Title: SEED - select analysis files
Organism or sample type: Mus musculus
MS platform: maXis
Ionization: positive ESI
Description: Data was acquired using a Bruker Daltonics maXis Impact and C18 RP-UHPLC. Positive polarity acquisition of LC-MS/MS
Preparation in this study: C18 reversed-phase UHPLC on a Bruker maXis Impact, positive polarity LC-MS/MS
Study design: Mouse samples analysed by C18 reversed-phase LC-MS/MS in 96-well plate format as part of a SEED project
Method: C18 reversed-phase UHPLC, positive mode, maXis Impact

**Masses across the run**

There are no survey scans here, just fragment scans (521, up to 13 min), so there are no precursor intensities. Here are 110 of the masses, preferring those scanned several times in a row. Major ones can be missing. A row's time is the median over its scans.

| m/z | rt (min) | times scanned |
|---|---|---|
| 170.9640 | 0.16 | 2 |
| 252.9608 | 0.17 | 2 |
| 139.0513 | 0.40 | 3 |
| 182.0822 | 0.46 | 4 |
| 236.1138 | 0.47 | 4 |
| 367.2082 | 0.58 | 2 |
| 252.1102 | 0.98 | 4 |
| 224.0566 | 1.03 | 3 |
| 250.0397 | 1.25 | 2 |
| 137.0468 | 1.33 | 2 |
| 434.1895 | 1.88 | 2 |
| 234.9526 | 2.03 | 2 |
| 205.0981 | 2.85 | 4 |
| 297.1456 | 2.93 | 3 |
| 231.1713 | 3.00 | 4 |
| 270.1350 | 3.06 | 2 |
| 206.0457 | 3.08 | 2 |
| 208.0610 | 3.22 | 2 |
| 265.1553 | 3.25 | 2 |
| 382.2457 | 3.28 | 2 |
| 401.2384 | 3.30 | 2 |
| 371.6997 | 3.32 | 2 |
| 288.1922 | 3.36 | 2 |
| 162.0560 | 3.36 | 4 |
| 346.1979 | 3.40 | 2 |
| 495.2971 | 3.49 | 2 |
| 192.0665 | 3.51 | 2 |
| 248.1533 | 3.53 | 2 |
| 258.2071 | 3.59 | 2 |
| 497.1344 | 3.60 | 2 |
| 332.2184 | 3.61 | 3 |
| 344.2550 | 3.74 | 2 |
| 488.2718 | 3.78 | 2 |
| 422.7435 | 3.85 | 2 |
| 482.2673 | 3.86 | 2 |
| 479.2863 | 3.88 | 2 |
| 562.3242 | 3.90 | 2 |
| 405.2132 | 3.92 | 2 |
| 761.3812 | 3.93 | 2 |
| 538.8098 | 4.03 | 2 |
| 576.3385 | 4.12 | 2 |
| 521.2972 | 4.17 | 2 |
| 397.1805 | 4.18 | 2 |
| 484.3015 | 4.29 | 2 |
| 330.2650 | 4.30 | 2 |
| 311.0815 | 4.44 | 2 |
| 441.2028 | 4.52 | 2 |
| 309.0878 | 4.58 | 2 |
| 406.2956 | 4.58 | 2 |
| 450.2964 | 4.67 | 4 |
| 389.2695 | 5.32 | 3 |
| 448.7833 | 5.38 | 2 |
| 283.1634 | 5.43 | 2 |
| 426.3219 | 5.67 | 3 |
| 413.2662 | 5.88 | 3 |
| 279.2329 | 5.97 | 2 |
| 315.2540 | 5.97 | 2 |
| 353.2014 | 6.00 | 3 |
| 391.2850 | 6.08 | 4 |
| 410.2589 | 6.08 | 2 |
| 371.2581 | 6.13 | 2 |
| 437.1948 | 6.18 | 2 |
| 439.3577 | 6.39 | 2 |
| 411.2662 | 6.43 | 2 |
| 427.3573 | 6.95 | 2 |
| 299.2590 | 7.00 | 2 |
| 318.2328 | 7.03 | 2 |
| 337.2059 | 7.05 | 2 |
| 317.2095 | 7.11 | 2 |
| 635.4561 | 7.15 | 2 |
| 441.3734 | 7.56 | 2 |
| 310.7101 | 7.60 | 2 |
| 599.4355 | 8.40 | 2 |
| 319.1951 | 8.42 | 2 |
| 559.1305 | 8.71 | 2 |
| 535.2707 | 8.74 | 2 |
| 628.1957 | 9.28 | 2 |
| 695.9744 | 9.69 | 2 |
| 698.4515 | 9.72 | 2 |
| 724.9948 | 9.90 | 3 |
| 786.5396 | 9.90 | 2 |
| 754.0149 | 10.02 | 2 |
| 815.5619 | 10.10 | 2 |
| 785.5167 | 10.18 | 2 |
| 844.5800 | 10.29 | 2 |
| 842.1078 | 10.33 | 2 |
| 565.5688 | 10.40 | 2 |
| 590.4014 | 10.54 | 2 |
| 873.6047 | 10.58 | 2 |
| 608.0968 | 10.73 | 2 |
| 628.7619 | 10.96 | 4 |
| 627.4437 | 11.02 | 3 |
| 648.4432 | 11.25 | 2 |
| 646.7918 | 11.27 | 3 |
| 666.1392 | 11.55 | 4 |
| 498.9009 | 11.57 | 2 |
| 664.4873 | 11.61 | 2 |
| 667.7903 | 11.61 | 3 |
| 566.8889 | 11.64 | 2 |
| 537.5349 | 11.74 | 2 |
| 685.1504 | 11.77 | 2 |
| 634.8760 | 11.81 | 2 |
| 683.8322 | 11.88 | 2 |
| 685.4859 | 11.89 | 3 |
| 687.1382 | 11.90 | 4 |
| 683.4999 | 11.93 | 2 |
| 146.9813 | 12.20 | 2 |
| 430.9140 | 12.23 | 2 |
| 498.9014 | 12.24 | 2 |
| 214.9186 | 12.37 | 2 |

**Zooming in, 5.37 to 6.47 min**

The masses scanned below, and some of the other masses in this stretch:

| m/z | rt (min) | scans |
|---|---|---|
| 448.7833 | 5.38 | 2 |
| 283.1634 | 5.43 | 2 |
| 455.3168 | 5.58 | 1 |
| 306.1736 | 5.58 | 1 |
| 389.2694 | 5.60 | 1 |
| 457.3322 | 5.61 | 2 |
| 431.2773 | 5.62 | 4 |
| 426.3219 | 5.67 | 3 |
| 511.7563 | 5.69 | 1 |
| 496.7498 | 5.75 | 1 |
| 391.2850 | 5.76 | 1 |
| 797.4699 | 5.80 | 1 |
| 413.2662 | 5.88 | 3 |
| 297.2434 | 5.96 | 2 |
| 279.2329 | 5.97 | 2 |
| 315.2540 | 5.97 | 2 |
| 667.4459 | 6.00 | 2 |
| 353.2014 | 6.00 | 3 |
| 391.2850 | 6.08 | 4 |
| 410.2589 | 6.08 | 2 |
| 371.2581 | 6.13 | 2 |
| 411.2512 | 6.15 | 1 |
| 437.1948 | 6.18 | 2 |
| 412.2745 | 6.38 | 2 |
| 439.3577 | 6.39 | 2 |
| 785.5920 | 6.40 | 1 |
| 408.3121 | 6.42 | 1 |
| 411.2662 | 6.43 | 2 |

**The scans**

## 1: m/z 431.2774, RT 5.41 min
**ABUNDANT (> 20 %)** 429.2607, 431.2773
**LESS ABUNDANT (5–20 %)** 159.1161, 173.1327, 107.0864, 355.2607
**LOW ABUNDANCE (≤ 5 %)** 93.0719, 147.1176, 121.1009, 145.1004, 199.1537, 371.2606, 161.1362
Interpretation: The ion is C24H40NaO5+. This scan alone may not settle the call.

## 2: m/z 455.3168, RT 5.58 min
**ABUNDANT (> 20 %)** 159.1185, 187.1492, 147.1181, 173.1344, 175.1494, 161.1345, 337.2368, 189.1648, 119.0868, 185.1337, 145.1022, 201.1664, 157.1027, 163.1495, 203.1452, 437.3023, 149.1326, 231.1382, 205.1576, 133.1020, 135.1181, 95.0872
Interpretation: The ion is C29H43O4+. Confidence 0.99.
Assigned peaks: 95.0872 C7H11+ | 119.0868 C9H11+ | 133.1020 C10H13+ | 135.1181 C10H15+ | 145.1022 C11H13+ | 147.1181 C11H15+ | 149.1326 C11H17+ | 157.1027 C12H13+ | 159.1185 C12H15+ | 161.1345 C12H17+ | 163.1495 C12H19+ | 173.1344 C13H17+ | 175.1494 C13H19+ | 185.1337 C14H17+ | 187.1492 C14H19+ | 189.1648 C14H21+ | 201.1664 C15H21+ | 203.1452 C14H19O+ | 231.1382 C15H19O2+

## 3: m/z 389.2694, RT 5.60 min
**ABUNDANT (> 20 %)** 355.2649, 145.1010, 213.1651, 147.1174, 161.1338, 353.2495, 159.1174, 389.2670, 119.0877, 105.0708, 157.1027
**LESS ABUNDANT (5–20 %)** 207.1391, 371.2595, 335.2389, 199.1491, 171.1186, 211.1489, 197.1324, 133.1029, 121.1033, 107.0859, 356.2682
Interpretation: The ion is C24H37O4+. Confidence 1.00. Class: Steroids and steroid derivatives.
Assigned peaks: 105.0708 C8H9+ | 107.0859 C8H11+ | 121.1033 C9H13+ | 133.1029 C10H13+ | 145.1010 C11H13+ | 147.1174 C11H15+ | 157.1027 C12H13+ | 159.1174 C12H15+ | 161.1338 C12H17+ | 171.1186 C13H15+ | 199.1491 C15H19+ | 207.1391 C13H19O2+ | 211.1489 C16H19+ | 213.1651 C16H21+ | 335.2389 C24H31O+ loss of 3 H2O | 353.2495 C24H33O2+ loss of 2 H2O | 371.2595 C24H35O3+ loss of H2O | 389.2670 C24H37O4+ (precursor)

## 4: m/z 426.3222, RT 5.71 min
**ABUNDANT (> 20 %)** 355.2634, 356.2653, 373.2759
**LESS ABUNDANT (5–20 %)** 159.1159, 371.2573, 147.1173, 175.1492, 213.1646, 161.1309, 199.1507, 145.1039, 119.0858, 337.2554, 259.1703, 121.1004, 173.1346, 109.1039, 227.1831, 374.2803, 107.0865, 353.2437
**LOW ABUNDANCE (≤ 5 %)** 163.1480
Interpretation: Tentatively Muricholic acid, CC(CCC(=O)O)C1CCC2C3C(O)C(O)C4CC(O)CCC4(C)C3CCC12C (C24H40O5, [M+NH4]+). Confidence 0.70. Class: Steroids and steroid derivatives.
Assigned peaks: 107.0865 C8H11+ | 119.0858 C9H11+ | 147.1173 C11H15+ | 173.1346 C13H17+ | 175.1492 C13H19+ | 199.1507 C15H19+ | 213.1646 C16H21+ | 337.2554 C24H33O+ | 355.2634 C24H35O2+ | 373.2759 C24H37O3+ loss of 2 H2O + NH3
Possible structures for C24H40O5 [M+NH4]+ (probability): Muricholic acid, CC(CCC(=O)O)C1CCC2C3C(O)C(O)C4CC(O)CCC4(C)C3CCC12C: 70% | CC(CCC(=O)O)C1CCC2C3C(O)CC4CC(O)CCC4(C)C3C(O)CC12C: 5% | something else: 25%

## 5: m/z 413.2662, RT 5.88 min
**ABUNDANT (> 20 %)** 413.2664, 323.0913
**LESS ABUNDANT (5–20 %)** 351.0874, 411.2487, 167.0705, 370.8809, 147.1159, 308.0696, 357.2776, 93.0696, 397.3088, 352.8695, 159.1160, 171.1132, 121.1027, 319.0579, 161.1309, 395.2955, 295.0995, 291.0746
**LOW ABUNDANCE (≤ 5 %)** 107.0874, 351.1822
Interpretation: The ion is C24H38NaO4+. This scan alone may not settle the call.

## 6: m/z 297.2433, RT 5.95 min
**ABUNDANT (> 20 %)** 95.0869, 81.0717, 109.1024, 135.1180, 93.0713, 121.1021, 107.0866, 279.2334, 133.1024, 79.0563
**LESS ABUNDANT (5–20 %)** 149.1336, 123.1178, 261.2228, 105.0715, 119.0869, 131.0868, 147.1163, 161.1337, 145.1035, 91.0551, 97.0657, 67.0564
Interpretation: The ion is C18H33O3+. Confidence 1.00.
Assigned peaks: 81.0717 C6H9+ | 91.0551 C7H7+ | 93.0713 C7H9+ | 95.0869 C7H11+ | 97.0657 C6H9O+ | 105.0715 C8H9+ | 107.0866 C8H11+ | 109.1024 C8H13+ | 119.0869 C9H11+ | 121.1021 C9H13+ | 123.1178 C9H15+ | 131.0868 C10H11+ | 133.1024 C10H13+ | 135.1180 C10H15+ | 149.1336 C11H17+ | 161.1337 C12H17+ | 261.2228 C18H29O+ loss of 2 H2O | 279.2334 C18H31O2+ loss of H2O

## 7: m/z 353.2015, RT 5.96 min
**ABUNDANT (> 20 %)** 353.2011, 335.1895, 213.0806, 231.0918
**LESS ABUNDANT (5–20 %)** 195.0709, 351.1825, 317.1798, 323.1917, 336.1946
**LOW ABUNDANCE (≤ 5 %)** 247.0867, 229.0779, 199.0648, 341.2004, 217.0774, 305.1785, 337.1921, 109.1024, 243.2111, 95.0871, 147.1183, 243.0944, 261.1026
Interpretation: Neutral losses: CH2O to 323.1917, 2 H2O to 317.1798.

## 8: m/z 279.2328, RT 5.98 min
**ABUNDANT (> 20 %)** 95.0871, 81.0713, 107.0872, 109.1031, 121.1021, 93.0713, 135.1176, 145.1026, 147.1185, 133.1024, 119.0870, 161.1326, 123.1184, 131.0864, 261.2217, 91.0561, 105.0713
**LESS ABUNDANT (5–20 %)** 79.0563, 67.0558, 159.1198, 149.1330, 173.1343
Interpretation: The ion is C18H31O2+. Confidence 1.00.
Assigned peaks: 67.0558 C5H7+ | 81.0713 C6H9+ | 91.0561 C7H7+ | 93.0713 C7H9+ | 95.0871 C7H11+ | 105.0713 C8H9+ | 107.0872 C8H11+ | 109.1031 C8H13+ | 119.0870 C9H11+ | 121.1021 C9H13+ | 123.1184 C9H15+ | 131.0864 C10H11+ | 133.1024 C10H13+ | 135.1176 C10H15+ | 145.1026 C11H13+ | 147.1185 C11H15+ | 149.1330 C11H17+ | 161.1326 C12H17+ | 261.2217 C18H29O+ loss of H2O

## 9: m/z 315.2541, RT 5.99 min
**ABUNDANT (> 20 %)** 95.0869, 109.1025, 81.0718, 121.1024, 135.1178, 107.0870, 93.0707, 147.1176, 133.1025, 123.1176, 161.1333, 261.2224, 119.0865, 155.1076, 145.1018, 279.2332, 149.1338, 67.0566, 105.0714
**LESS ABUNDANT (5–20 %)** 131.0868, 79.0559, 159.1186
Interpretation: C18H35O4+; most likely C18H34O4 as [M+H]+. No structure assigned. Confidence 0.90.
Assigned peaks: 79.0559 C6H7+ | 93.0707 C7H9+ | 95.0869 C7H11+ | 105.0714 C8H9+ | 107.0870 C8H11+ | 109.1025 C8H13+ | 119.0865 C9H11+ | 121.1024 C9H13+ | 123.1176 C9H15+ | 131.0868 C10H11+ | 133.1025 C10H13+ | 135.1178 C10H15+ | 145.1018 C11H13+ | 147.1176 C11H15+ | 149.1338 C11H17+ | 155.1076 C9H15O2+ | 159.1186 C12H15+ | 161.1333 C12H17+ | 261.2224 C18H29O+ loss of 3 H2O | 279.2332 C18H31O2+ loss of 2 H2O
Possible structures for C18H34O4 [M+H]+ (probability): 18-hydroxy-(9,10)-epoxy-octadecanoate, O=C(O)CCCCCCCC1OC1CCCCCCCCO: 11% | something else: 89%

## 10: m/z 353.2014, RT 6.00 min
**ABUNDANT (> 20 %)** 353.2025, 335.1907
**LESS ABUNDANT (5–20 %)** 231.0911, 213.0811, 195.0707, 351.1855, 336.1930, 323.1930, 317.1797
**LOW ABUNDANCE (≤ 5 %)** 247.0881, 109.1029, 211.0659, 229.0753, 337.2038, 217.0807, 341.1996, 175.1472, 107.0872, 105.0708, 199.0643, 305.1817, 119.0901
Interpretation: Neutral losses: H2O to 335.1907, CH2O to 323.1930, 2 H2O to 317.1797. Small ions: 109.1029 C8H13+, 107.0872 C8H11+, 105.0708 C8H9+. Tentative formulas, best first: C17H29N4O2S+, score 0.14.

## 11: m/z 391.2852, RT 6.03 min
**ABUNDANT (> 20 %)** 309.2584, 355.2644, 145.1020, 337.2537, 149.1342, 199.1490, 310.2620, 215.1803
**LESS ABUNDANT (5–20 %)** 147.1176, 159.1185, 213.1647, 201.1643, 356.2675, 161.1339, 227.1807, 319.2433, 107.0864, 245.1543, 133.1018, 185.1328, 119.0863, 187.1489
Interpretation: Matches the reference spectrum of 12-Ketolithocholic acid. Formula C24H38O4, ion [M+H]+, structure CC(CCC(=O)O)C1CCC2C3CCC4CC(O)CCC4(C)C3CC(=O)C12C. Compound class: Steroids and steroid derivatives.
Assigned peaks: 107.0864 C8H11+ | 119.0863 C9H11+ | 133.1018 C10H13+ | 145.1020 C11H13+ | 147.1176 C11H15+ | 149.1342 C11H17+ | 159.1185 C12H15+ | 161.1339 C12H17+ | 185.1328 C14H17+ | 187.1489 C14H19+ | 199.1490 C15H19+ | 201.1643 C15H21+ | 213.1647 C16H21+ | 215.1803 C16H23+ | 227.1807 C17H23+ | 245.1543 C16H21O2+ | 309.2584 C23H33+ | 319.2433 C24H31+ | 337.2537 C24H33O+ loss of 3 H2O | 355.2644 C24H35O2+ loss of 2 H2O

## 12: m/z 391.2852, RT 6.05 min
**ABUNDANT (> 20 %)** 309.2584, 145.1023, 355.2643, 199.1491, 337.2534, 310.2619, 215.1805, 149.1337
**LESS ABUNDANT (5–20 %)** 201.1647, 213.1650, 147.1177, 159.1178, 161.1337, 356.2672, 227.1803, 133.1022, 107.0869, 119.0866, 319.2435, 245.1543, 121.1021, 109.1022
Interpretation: C24H38O4, seen as [M+H]+. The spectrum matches 12-Ketolithocholic acid, CC(CCC(=O)O)C1CCC2C3CCC4CC(O)CCC4(C)C3CC(=O)C12C (MSI level 2). (Lipids and lipid-like molecules > Steroids and steroid derivatives).
Assigned peaks: 107.0869 C8H11+ | 109.1022 C8H13+ | 119.0866 C9H11+ | 121.1021 C9H13+ | 133.1022 C10H13+ | 145.1023 C11H13+ | 147.1177 C11H15+ | 149.1337 C11H17+ | 159.1178 C12H15+ | 161.1337 C12H17+ | 199.1491 C15H19+ | 201.1647 C15H21+ | 213.1650 C16H21+ | 215.1805 C16H23+ | 227.1803 C17H23+ | 245.1543 C16H21O2+ | 309.2584 C23H33+ | 319.2435 C24H31+ | 337.2534 C24H33O+ loss of 3 H2O | 355.2643 C24H35O2+ loss of 2 H2O

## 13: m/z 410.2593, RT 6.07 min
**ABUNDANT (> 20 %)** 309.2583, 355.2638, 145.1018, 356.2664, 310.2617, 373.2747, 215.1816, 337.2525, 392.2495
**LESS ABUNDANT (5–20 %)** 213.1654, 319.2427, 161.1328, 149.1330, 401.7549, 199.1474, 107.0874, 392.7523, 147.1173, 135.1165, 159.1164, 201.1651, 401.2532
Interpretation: Neutral losses: H2O to 392.2495. Small ions: 145.1018 C11H13+, 107.0874 C8H11+.

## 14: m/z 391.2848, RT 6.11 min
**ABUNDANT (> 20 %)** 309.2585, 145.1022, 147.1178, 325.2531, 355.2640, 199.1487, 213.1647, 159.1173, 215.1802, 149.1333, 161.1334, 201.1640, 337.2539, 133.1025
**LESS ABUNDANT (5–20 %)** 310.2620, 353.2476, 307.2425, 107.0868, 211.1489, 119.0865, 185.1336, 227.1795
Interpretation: C24H38O4, [M+H]+: 12-Ketolithocholic acid or an isomer (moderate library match). CC(CCC(=O)O)C1CCC2C3CCC4CC(O)CCC4(C)C3CC(=O)C12C.
Assigned peaks: 107.0868 C8H11+ | 119.0865 C9H11+ | 133.1025 C10H13+ | 145.1022 C11H13+ | 147.1178 C11H15+ | 149.1333 C11H17+ | 159.1173 C12H15+ | 161.1334 C12H17+ | 185.1336 C14H17+ | 199.1487 C15H19+ | 201.1640 C15H21+ | 213.1647 C16H21+ | 215.1802 C16H23+ | 227.1795 C17H23+ | 309.2585 C23H33+ | 337.2539 C24H33O+ loss of 3 H2O | 355.2640 C24H35O2+ loss of 2 H2O

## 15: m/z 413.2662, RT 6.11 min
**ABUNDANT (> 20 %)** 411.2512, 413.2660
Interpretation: Best ion formula, uncertain: C24H38NaO4+.

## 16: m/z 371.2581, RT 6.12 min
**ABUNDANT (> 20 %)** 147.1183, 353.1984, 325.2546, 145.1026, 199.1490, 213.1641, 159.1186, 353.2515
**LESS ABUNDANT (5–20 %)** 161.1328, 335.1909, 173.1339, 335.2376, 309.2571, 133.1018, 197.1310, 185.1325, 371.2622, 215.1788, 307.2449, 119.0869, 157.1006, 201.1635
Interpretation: The ion is C24H35O3+. This scan alone may not settle the call. Confidence 0.97.
Assigned peaks: 119.0869 C9H11+ | 133.1018 C10H13+ | 145.1026 C11H13+ | 147.1183 C11H15+ | 159.1186 C12H15+ | 161.1328 C12H17+ | 173.1339 C13H17+ | 185.1325 C14H17+ | 199.1490 C15H19+ | 213.1641 C16H21+ | 307.2449 C23H31+ loss of CH2O2 + H2O | 325.2546 C23H33O+ loss of CH2O2 | 335.2376 C24H31O+ loss of 2 H2O | 353.2515 C24H33O2+ loss of H2O | 371.2622 C24H35O3+ (precursor)
Possible structures for C24H36O4 [M+H-H2O]+ (probability): 3,12-Diketocholanic acid, CC(CCC(=O)O)C1CCC2C3CCC4CC(=O)CCC4(C)C3CC(=O)C12C: 38% | something else: 62%

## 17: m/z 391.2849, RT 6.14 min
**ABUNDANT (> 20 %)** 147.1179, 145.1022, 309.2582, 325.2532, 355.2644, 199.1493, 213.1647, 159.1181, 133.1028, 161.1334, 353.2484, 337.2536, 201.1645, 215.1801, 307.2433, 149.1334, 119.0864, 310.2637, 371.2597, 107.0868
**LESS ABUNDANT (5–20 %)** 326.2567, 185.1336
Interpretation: [M+H]+ of C24H38O4. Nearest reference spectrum 12-Ketolithocholic acid, CC(CCC(=O)O)C1CCC2C3CCC4CC(O)CCC4(C)C3CC(=O)C12C; the fit is partial, so an isomer is as likely.
Assigned peaks: 107.0868 C8H11+ | 119.0864 C9H11+ | 133.1028 C10H13+ | 145.1022 C11H13+ | 147.1179 C11H15+ | 149.1334 C11H17+ | 159.1181 C12H15+ | 161.1334 C12H17+ | 185.1336 C14H17+ | 199.1493 C15H19+ | 201.1645 C15H21+ | 213.1647 C16H21+ | 215.1801 C16H23+ | 309.2582 C23H33+ | 337.2536 C24H33O+ loss of 3 H2O | 355.2644 C24H35O2+ loss of 2 H2O

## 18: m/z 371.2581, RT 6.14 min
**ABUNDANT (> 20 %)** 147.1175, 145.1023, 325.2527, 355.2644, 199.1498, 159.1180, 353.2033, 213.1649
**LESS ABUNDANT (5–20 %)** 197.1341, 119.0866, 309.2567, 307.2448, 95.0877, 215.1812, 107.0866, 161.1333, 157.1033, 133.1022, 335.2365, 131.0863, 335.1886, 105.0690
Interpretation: The ion is C24H35O3+. Confidence 1.00. Class: Steroids and steroid derivatives.
Assigned peaks: 107.0866 C8H11+ | 119.0866 C9H11+ | 131.0863 C10H11+ | 133.1022 C10H13+ | 145.1023 C11H13+ | 147.1175 C11H15+ | 157.1033 C12H13+ | 159.1180 C12H15+ | 161.1333 C12H17+ | 197.1341 C15H17+ | 199.1498 C15H19+ | 213.1649 C16H21+ | 215.1812 C16H23+ | 307.2448 C23H31+ loss of CH2O2 + H2O | 325.2527 C23H33O+ loss of CH2O2

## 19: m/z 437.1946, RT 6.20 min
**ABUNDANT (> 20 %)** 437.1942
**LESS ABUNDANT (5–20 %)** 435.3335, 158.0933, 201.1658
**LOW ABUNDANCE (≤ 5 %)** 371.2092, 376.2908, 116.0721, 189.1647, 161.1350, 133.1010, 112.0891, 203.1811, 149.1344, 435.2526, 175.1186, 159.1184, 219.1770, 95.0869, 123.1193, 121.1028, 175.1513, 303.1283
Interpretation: Best ion formula, uncertain: C24H30NaO6+. This scan alone may not settle the call.

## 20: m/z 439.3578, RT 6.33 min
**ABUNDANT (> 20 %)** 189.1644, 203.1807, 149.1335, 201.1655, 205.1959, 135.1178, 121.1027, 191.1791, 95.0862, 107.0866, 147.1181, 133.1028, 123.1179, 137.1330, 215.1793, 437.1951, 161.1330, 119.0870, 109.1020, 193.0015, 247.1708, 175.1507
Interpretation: The ion is C30H47O2+. Confidence 0.99. Class: Prenol lipids.
Assigned peaks: 95.0862 C7H11+ | 107.0866 C8H11+ | 109.1020 C8H13+ | 119.0870 C9H11+ | 121.1027 C9H13+ | 123.1179 C9H15+ | 133.1028 C10H13+ | 135.1178 C10H15+ | 137.1330 C10H17+ | 147.1181 C11H15+ | 149.1335 C11H17+ | 161.1330 C12H17+ | 175.1507 C13H19+ | 189.1644 C14H21+ | 201.1655 C15H21+ | 203.1807 C15H23+ | 205.1959 C15H25+ | 247.1708 C16H23O2+

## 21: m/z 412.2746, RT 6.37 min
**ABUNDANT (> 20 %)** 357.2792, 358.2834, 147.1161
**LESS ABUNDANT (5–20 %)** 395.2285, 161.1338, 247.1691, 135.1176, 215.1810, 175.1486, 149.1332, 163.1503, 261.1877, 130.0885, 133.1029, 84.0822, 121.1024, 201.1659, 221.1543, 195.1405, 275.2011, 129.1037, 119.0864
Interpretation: Small ions: 163.1503 C12H19+, 161.1338 C12H17+, 149.1332 C11H17+, 135.1176 C10H15+, 133.1029 C10H13+, 121.1024 C9H13+, 119.0864 C9H11+, 84.0822 C5H10N+.

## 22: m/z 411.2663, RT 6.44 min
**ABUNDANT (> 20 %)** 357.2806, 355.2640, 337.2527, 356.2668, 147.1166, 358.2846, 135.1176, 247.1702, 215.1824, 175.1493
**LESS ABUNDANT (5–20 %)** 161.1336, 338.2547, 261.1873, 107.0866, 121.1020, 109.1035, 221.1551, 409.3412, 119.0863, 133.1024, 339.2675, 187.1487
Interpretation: Small ions: 161.1336 C12H17+, 135.1176 C10H15+, 133.1024 C10H13+, 121.1020 C9H13+, 119.0863 C9H11+, 107.0866 C8H11+.

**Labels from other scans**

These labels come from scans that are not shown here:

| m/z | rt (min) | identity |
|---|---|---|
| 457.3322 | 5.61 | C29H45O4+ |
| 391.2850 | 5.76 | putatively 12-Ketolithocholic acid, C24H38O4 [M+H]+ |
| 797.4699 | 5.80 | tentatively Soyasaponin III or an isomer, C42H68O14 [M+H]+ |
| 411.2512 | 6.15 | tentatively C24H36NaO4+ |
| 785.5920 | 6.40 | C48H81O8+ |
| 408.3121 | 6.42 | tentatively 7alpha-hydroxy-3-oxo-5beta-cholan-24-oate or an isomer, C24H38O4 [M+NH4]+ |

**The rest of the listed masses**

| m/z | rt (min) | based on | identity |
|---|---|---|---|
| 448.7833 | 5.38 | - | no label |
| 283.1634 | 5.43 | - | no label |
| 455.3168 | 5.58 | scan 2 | C29H43O4+ |
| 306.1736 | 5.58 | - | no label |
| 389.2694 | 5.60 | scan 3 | C24H37O4+ |
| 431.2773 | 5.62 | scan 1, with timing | probably [M+Na]+ of the molecule that gives 426.3219 (tentatively Muricholic acid) |
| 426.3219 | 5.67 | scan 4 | tentatively Muricholic acid, C24H40O5 [M+NH4]+ |
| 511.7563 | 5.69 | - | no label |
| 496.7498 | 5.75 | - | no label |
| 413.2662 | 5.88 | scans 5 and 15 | probably C24H38NaO4+ |
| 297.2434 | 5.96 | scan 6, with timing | probably [M+H-H2O]+ of the molecule that gives 315.2540 (C18H34O4) |
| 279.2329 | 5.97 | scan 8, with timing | probably [M+H-2H2O]+ of the molecule that gives 315.2540 (C18H34O4) |
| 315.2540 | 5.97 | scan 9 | probably C18H34O4 [M+H]+ |
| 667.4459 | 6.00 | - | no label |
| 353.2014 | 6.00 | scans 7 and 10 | no label |
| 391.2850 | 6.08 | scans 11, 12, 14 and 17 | putatively 12-Ketolithocholic acid, C24H38O4 [M+H]+ |
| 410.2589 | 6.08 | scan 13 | no label |
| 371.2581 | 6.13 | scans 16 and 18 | probably C24H35O3+ |
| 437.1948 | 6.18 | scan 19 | tentatively C24H30NaO6+ |
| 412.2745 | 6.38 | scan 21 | no label |
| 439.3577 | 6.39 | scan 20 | C30H47O2+ |
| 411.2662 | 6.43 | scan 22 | no label |

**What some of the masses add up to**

- At 5.67 min, 2 masses probably come from one molecule, tentatively Muricholic acid (C24H40O5): 426.3219 [M+NH4]+ and 431.2773 [M+Na]+.
- At 5.97 min, 3 masses probably come from one molecule, C18H34O4: 315.2540 [M+H]+, 297.2434 [M+H-H2O]+ and 279.2329 [M+H-2H2O]+.